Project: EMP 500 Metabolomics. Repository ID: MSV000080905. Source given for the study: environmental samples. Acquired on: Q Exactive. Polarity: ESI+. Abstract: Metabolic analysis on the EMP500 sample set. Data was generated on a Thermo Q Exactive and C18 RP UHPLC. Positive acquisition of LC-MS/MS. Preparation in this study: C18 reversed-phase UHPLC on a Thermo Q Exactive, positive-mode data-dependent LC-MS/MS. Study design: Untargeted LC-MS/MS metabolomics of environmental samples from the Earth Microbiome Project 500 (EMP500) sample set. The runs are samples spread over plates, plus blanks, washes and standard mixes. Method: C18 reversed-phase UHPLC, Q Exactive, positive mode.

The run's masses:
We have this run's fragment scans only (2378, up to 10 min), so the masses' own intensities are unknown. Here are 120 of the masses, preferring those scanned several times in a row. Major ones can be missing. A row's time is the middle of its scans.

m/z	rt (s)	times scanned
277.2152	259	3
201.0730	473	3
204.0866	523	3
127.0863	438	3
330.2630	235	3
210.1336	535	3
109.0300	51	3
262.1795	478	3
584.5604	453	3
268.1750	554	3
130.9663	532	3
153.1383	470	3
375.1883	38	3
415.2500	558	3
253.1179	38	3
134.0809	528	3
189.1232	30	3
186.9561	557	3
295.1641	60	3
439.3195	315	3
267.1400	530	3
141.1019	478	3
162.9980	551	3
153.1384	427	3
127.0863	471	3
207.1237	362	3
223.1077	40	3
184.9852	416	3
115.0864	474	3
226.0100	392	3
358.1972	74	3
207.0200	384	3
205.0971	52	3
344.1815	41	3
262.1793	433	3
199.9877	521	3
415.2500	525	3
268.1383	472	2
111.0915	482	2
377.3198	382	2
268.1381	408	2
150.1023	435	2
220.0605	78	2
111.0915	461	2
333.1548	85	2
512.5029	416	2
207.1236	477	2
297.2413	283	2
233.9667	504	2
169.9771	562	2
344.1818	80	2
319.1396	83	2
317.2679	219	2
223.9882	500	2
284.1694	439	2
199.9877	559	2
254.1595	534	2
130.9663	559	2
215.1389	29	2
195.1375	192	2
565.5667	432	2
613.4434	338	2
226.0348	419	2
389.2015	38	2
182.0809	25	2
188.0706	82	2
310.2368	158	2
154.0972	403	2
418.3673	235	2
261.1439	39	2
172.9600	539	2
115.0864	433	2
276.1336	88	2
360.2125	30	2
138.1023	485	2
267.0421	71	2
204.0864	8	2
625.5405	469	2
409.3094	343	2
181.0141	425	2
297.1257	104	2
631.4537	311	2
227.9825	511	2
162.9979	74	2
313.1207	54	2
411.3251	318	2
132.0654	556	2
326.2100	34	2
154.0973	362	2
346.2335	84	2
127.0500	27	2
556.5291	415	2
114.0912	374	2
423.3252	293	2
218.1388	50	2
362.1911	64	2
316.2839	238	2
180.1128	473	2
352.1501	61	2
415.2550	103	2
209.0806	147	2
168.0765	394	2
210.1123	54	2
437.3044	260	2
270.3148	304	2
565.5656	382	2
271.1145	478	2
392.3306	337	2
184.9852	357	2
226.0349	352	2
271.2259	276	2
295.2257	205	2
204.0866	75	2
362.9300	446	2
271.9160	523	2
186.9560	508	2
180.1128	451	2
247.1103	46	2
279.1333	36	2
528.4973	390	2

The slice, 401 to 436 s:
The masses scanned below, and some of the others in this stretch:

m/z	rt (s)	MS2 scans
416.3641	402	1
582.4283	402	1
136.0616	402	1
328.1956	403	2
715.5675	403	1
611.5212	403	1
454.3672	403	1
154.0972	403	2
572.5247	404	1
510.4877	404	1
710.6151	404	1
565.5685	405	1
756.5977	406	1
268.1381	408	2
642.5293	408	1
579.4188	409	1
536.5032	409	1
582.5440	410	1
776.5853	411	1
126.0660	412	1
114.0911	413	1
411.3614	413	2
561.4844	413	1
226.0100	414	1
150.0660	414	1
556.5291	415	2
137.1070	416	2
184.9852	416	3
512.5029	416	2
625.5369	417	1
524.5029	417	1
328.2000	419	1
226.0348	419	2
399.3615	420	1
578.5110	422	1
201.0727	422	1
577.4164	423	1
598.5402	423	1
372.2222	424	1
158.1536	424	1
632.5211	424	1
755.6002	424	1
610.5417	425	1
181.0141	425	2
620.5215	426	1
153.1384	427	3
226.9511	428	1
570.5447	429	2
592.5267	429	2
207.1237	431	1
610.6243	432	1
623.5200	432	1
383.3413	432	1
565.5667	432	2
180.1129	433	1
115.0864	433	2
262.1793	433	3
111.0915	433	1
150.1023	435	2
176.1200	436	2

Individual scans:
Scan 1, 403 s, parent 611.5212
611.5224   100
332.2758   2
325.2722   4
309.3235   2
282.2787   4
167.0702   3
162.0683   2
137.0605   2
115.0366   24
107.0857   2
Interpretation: Small ions: 137.0605 C8H9O2+, 107.0857 C8H11+. No formula scored well. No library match.

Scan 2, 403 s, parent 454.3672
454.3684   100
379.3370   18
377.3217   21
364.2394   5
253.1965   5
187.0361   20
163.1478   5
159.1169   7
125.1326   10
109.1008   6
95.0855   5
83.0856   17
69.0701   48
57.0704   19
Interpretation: Best ion formula, uncertain: C30H48NO2+.
Peak formulas, by exact mass: 57.0704 C4H9+; 69.0701 C5H9+; 83.0856 C6H11+; 95.0855 C7H11+; 109.1008 C8H13+; 125.1326 C9H17+; 159.1169 C12H15+; 163.1478 C12H19+; 377.3217 C28H41+; 379.3370 C28H43+; 454.3684 C30H48NO2+ (precursor)

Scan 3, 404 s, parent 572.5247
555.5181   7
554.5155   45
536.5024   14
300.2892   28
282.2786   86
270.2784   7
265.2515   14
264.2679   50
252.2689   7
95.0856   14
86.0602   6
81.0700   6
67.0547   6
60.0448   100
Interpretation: Likely formula C34H69NO5 ([M+H]+, ion C34H70NO5+). Likely class: Sphingolipids.
Peak formulas, by exact mass: 60.0448 C2H6NO+; 67.0547 C5H7+; 81.0700 C6H9+; 86.0602 C4H8NO+; 95.0856 C7H11+; 252.2689 C17H34N+; 264.2679 C18H34N+; 265.2515 C18H33O+; 270.2784 C17H36NO+; 282.2786 C18H36NO+; 300.2892 C18H38NO2+; 536.5024 C34H66NO3+; 554.5155 C34H68NO4+

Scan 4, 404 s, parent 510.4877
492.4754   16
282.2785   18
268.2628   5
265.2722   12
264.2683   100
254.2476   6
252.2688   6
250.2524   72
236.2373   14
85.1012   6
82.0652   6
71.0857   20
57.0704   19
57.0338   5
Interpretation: Cer 32:1;O2, C32H63NO3, [M+H]+; ceramide by its class-specific fragments.
Peak formulas, by exact mass: 57.0338 C3H5O+; 57.0704 C4H9+; 71.0857 C5H11+; 82.0652 C5H8N+; 85.1012 C6H13+; 236.2373 C16H30N+; 250.2524 C17H32N+; 252.2688 C17H34N+; 254.2476 C16H32NO+; 264.2683 C18H34N+; 268.2628 C17H34NO+; 282.2785 C18H36NO+; 492.4754 C32H62NO2+

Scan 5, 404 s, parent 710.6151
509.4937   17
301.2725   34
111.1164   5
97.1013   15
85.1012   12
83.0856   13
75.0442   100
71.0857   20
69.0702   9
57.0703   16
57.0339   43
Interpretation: Small ions: 97.1013 C7H13+, 85.1012 C6H13+, 83.0856 C6H11+, 75.0442 C3H7O2+, 71.0857 C5H11+, 69.0702 C5H9+, 57.0703 C4H9+, 57.0339 C3H5O+. No formula scored well. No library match.

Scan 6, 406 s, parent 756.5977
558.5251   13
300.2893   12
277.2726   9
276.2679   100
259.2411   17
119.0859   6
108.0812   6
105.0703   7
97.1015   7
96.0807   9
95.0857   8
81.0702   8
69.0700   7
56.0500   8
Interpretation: Likely formula C43H81NO9 ([M+H]+, ion C43H82NO9+). Likely class: Sphingolipids.
Peak formulas, by exact mass: 56.0500 C3H6N+; 69.0700 C5H9+; 81.0702 C6H9+; 95.0857 C7H11+; 96.0807 C6H10N+; 97.1015 C7H13+; 105.0703 C8H9+; 108.0812 C7H10N+; 119.0859 C9H11+; 259.2411 C19H31+; 276.2679 C19H34N+; 300.2893 C18H38NO2+; 558.5251 C37H68NO2+

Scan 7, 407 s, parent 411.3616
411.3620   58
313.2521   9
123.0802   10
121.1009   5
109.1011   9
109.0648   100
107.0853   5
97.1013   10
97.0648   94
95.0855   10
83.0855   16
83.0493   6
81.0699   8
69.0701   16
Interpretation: Likely formula C29H46O ([M+H]+, ion C29H47O+). Likely class: Steroids and steroid derivatives.
Ranked candidates for C29H46O [M+H]+: Stigmasta-4,22-dien-3-one, CCC(C=CC(C)C1CCC2C3CCC4=CC(=O)CCC4(C)C3CCC12C)C(C)C 0.21; C=C(CCC(C)C1CCC2C3CCC4=CC(=O)CCC4(C)C3CCC12C)C(C)CC 0.03; none of these 0.76
Peak formulas, by exact mass: 69.0701 C5H9+; 81.0699 C6H9+; 83.0493 C5H7O+; 83.0855 C6H11+; 95.0855 C7H11+; 97.0648 C6H9O+; 97.1013 C7H13+; 107.0853 C8H11+; 109.0648 C7H9O+; 109.1011 C8H13+; 121.1009 C9H13+; 123.0802 C8H11O+; 313.2521 C22H33O+; 411.3620 C29H47O+ (precursor)

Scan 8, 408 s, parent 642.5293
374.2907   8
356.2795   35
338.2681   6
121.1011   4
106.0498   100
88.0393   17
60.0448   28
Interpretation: Likely formula C37H71NO7 ([M+H]+, ion C37H72NO7+). Likely class: Carboxylic acids and derivatives.
Ranked candidates for C37H71NO7 [M+H]+: CC(C)CCCCCCCCCCCC(O)CC(=O)OC(CCCCCCCCCCCC(C)C)CC(=O)NC(CO)C(=O)O (in silico) 0.14; none of these 0.86
Peak formulas, by exact mass: 60.0448 C2H6NO+; 88.0393 C3H6NO2+; 106.0498 C3H8NO3+; 121.1011 C9H13+; 338.2681 C20H36NO3+; 356.2795 C20H38NO4+; 374.2907 C20H40NO5+

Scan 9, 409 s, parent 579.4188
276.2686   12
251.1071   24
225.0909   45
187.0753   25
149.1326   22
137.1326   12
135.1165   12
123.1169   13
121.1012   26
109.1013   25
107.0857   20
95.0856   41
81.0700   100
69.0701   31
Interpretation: Best ion formula, uncertain: C41H55O2+.
Peak formulas, by exact mass: 69.0701 C5H9+; 81.0700 C6H9+; 95.0856 C7H11+; 107.0857 C8H11+; 109.1013 C8H13+; 121.1012 C9H13+; 123.1169 C9H15+; 135.1165 C10H15+; 137.1326 C10H17+; 149.1326 C11H17+; 187.0753 C12H11O2+; 225.0909 C15H13O2+; 251.1071 C17H15O2+

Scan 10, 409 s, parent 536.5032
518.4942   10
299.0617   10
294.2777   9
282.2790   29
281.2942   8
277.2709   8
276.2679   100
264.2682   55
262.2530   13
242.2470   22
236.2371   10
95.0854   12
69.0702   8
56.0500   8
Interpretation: Lipid: Cer 34:2;O2 (C34H65NO3, [M+H]+).
Peak formulas, by exact mass: 56.0500 C3H6N+; 69.0702 C5H9+; 95.0854 C7H11+; 236.2371 C16H30N+; 242.2470 C15H32NO+; 262.2530 C18H32N+; 264.2682 C18H34N+; 276.2679 C19H34N+; 282.2790 C18H36NO+; 294.2777 C19H36NO+; 518.4942 C34H64NO2+

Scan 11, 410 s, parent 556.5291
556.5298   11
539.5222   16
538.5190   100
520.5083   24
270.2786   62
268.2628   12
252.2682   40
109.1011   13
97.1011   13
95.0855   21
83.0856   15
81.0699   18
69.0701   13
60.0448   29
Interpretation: Likely formula C34H69NO4 ([M+H]+, ion C34H70NO4+).
Peak formulas, by exact mass: 60.0448 C2H6NO+; 69.0701 C5H9+; 81.0699 C6H9+; 83.0856 C6H11+; 95.0855 C7H11+; 97.1011 C7H13+; 109.1011 C8H13+; 252.2682 C17H34N+; 268.2628 C17H34NO+; 270.2786 C17H36NO+; 520.5083 C34H66NO2+; 538.5190 C34H68NO3+; 556.5298 C34H70NO4+ (precursor)

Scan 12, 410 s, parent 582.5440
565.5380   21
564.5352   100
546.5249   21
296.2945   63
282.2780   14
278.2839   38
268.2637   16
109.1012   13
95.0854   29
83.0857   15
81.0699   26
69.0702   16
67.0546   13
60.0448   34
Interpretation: Likely formula C36H71NO4 ([M+H]+, ion C36H72NO4+).
Peak formulas, by exact mass: 60.0448 C2H6NO+; 67.0546 C5H7+; 69.0702 C5H9+; 81.0699 C6H9+; 83.0857 C6H11+; 95.0854 C7H11+; 109.1012 C8H13+; 268.2637 C17H34NO+; 278.2839 C19H36N+; 282.2780 C18H36NO+; 296.2945 C19H38NO+; 546.5249 C36H68NO2+; 564.5352 C36H70NO3+

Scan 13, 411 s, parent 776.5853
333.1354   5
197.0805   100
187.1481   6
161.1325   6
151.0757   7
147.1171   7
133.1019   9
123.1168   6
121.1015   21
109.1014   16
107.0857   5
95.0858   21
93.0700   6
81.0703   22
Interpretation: Small ions: 161.1325 C12H17+, 147.1171 C11H15+, 133.1019 C10H13+, 123.1168 C9H15+, 121.1015 C9H13+, 109.1014 C8H13+, 107.0857 C8H11+, 95.0858 C7H11+, 93.0700 C7H9+, 81.0703 C6H9+. No formula scored well. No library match.

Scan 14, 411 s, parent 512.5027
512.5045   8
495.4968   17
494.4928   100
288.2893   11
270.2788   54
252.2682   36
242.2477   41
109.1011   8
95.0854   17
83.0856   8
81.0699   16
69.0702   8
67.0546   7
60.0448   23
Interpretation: Likely formula C32H65NO3 ([M+H]+, ion C32H66NO3+). Likely class: Sphingolipids.
Peak formulas, by exact mass: 60.0448 C2H6NO+; 67.0546 C5H7+; 69.0702 C5H9+; 81.0699 C6H9+; 83.0856 C6H11+; 95.0854 C7H11+; 109.1011 C8H13+; 242.2477 C15H32NO+; 252.2682 C17H34N+; 270.2788 C17H36NO+; 288.2893 C17H38NO2+; 494.4928 C32H64NO2+; 512.5045 C32H66NO3+ (precursor)

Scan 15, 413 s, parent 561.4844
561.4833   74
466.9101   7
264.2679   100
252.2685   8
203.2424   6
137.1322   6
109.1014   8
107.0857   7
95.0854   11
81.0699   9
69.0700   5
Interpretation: Composition C34H66NaO4+; not identified further. Another ion of the same compound would help confirm this. Some main peaks are unassigned, so the spectrum may be mixed.

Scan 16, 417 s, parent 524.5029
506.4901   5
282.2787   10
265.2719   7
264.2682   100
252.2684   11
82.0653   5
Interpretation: Level 3: Cer 18:1;O2/15:0 | C33H65NO3 | [M+H]+.
Peak formulas, by exact mass: 82.0653 C5H8N+; 252.2684 C17H34N+; 264.2682 C18H34N+; 282.2787 C18H36NO+; 506.4901 C33H64NO2+

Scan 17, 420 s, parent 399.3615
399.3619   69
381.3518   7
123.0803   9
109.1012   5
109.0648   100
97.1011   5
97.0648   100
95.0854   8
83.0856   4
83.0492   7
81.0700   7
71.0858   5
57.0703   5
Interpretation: [M+H]+ of C28H46O; best candidate, uncertain: campest-4-en-3-one, CC(C)C(C)CCC(C)C1CCC2C3CCC4=CC(=O)CCC4(C)C3CCC12C. Likely class: Steroids and steroid derivatives.
Ranked candidates for C28H46O [M+H]+: campest-4-en-3-one, CC(C)C(C)CCC(C)C1CCC2C3CCC4=CC(=O)CCC4(C)C3CCC12C 0.70; CCC(C)CCCC(C)C1CCC2C3CCC4=CC(=O)CCC4(C)C3CCC12C 0.03; none of these 0.27
Peak formulas, by exact mass: 57.0703 C4H9+; 71.0858 C5H11+; 81.0700 C6H9+; 83.0492 C5H7O+; 83.0856 C6H11+; 95.0854 C7H11+; 97.0648 C6H9O+; 97.1011 C7H13+; 109.0648 C7H9O+; 109.1012 C8H13+; 123.0803 C8H11O+; 381.3518 C28H45+; 399.3619 C28H47O+ (precursor)

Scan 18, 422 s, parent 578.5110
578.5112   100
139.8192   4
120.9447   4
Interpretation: Composition C34H69NNaO4+; not identified further. Another ion of the same compound would help confirm this.

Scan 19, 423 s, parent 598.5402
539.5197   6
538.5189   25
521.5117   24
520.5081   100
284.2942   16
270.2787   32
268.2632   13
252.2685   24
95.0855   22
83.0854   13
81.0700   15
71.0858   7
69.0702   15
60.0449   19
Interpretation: Best ion formula, uncertain: C36H72NO5+.
Peak formulas, by exact mass: 69.0702 C5H9+; 71.0858 C5H11+; 81.0700 C6H9+; 83.0854 C6H11+; 95.0855 C7H11+; 252.2685 C17H34N+; 268.2632 C17H34NO+; 270.2787 C17H36NO+; 284.2942 C18H38NO+; 520.5081 C34H66NO2+; 538.5189 C34H68NO3+

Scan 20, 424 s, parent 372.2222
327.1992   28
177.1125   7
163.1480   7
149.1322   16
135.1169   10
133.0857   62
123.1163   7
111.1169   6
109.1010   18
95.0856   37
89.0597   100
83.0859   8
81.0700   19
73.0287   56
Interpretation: Likely formula C15H30O9 ([M+NH4]+, ion C15H34NO9+). Likely class: Carboxylic acids and derivatives. This scan alone may not settle the call.
Ranked candidates for C15H30O9 [M+NH4]+: O=COCCOCCOCCOCCOCCOCCOCCO (in silico) 0.20; O=C(O)CCOCCOCCOCCOCCOCCOCCO 0.05; none of these 0.75
Peak formulas, by exact mass: 73.0287 C3H5O2+; 81.0700 C6H9+; 83.0859 C6H11+; 89.0597 C4H9O2+; 95.0856 C7H11+; 109.1010 C8H13+; 111.1169 C8H15+; 123.1163 C9H15+; 133.0857 C6H13O3+; 135.1169 C10H15+; 149.1322 C11H17+; 163.1480 C12H19+; 177.1125 C8H17O4+; 327.1992 C14H31O8+

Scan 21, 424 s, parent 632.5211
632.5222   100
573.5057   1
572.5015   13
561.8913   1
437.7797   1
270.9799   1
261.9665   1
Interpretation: Likely inorganic or metal-containing ion.

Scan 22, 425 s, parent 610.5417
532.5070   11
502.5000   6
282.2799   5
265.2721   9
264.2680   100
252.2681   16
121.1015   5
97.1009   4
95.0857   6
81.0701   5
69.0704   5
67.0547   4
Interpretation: Small ions: 95.0857 C7H11+, 81.0701 C6H9+. Ranked ion formulas (unconfirmed): C37H72NO5+, score 0.46. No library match.

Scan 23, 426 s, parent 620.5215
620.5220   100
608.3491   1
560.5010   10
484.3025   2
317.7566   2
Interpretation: Best ion formula, uncertain: C36H71NNaO5+. Another ion of the same compound would help confirm this.
Peak formulas, by exact mass: 560.5010 C34H67NNaO3+; 620.5220 C36H71NNaO5+ (precursor)

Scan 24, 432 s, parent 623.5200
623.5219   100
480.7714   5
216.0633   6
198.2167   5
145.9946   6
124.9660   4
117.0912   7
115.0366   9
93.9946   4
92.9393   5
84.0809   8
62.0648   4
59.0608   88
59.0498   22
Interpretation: Small ions: 117.0912 C6H13O2+, 84.0809 C5H10N+, 59.0608 C2H7N2+, 59.0498 C3H7O+. No formula scored well. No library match.

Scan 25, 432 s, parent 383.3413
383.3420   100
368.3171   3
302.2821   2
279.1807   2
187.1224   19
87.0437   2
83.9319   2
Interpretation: Composition C26H43N2+; not identified further.
Peak formulas, by exact mass: 187.1224 C12H15N2+; 368.3171 C25H40N2+•; 383.3420 C26H43N2+ (precursor)

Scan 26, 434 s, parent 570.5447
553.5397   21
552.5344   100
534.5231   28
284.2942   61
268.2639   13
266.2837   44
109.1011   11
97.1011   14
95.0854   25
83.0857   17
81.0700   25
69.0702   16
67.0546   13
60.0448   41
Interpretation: Likely formula C35H71NO4 ([M+H]+, ion C35H72NO4+). Likely class: Sphingolipids.
Peak formulas, by exact mass: 60.0448 C2H6NO+; 67.0546 C5H7+; 69.0702 C5H9+; 81.0700 C6H9+; 83.0857 C6H11+; 95.0854 C7H11+; 97.1011 C7H13+; 109.1011 C8H13+; 266.2837 C18H36N+; 268.2639 C17H34NO+; 284.2942 C18H38NO+; 534.5231 C35H68NO2+; 552.5344 C35H70NO3+

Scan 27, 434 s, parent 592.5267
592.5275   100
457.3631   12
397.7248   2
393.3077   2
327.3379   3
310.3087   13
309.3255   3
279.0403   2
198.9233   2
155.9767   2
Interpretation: Comes out with scan 26, and the two masses fit one molecule, C35H71NO4, as [M+H]+ there and [M+Na]+ here. That would make the ion C35H71NNaO4+.

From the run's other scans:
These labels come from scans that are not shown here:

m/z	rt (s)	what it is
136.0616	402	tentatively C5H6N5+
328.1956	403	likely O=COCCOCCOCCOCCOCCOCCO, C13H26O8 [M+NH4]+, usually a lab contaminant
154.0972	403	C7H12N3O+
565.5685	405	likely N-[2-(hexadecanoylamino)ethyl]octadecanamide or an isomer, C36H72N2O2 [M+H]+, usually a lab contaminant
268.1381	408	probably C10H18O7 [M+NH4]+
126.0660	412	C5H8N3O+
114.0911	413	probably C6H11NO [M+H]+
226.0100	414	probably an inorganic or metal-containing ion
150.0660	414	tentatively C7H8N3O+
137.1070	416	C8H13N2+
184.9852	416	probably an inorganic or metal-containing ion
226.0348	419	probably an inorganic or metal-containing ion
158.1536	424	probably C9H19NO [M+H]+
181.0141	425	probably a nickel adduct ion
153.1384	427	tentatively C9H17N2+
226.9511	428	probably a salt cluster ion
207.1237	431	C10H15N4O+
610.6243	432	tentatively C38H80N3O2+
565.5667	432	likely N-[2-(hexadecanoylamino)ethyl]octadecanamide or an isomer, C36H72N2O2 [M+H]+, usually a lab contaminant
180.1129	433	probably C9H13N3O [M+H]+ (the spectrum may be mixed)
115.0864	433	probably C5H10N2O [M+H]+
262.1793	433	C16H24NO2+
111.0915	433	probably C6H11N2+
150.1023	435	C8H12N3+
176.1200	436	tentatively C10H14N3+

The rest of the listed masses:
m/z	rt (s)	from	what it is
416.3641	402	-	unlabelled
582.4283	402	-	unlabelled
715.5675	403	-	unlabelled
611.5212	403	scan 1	unlabelled
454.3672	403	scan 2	tentatively C30H48NO2+
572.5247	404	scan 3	probably C34H69NO5 [M+H]+
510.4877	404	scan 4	Cer 32:1;O2, C32H63NO3 [M+H]+
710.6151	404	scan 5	unlabelled
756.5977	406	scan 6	probably C43H81NO9 [M+H]+
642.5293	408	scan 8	probably C37H71NO7 [M+H]+
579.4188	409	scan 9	tentatively C41H55O2+
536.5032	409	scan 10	Cer 34:2;O2, C34H65NO3 [M+H]+
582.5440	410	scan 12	probably C36H71NO4 [M+H]+
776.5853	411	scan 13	unlabelled
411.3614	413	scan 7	probably C29H46O [M+H]+
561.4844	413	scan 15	probably C34H66NaO4+ (the spectrum may be mixed)
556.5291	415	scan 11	probably C34H69NO4 [M+H]+
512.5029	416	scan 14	probably C32H65NO3 [M+H]+
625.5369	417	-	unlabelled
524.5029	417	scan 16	Cer 18:1;O2/15:0, C33H65NO3 [M+H]+
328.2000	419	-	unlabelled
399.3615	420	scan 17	tentatively campest-4-en-3-one, C28H46O [M+H]+
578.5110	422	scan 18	probably C34H69NNaO4+
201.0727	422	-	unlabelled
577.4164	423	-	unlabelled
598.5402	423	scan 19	tentatively C36H72NO5+
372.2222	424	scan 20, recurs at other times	probably C15H30O9 [M+NH4]+ (perhaps background, or a peak's tail)
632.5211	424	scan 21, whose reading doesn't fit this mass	unlabelled
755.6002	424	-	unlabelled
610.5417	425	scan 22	unlabelled
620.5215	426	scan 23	tentatively C36H71NNaO5+
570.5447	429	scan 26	probably C35H71NO4 [M+H]+
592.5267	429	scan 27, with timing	probably [M+Na]+ of the molecule that gives 570.5447 (C35H71NO4)
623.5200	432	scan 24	unlabelled
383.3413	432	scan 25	C26H43N2+

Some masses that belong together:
- At 429 s, 2 masses probably come from one molecule, C35H71NO4: 570.5447 [M+H]+ and 592.5267 [M+Na]+.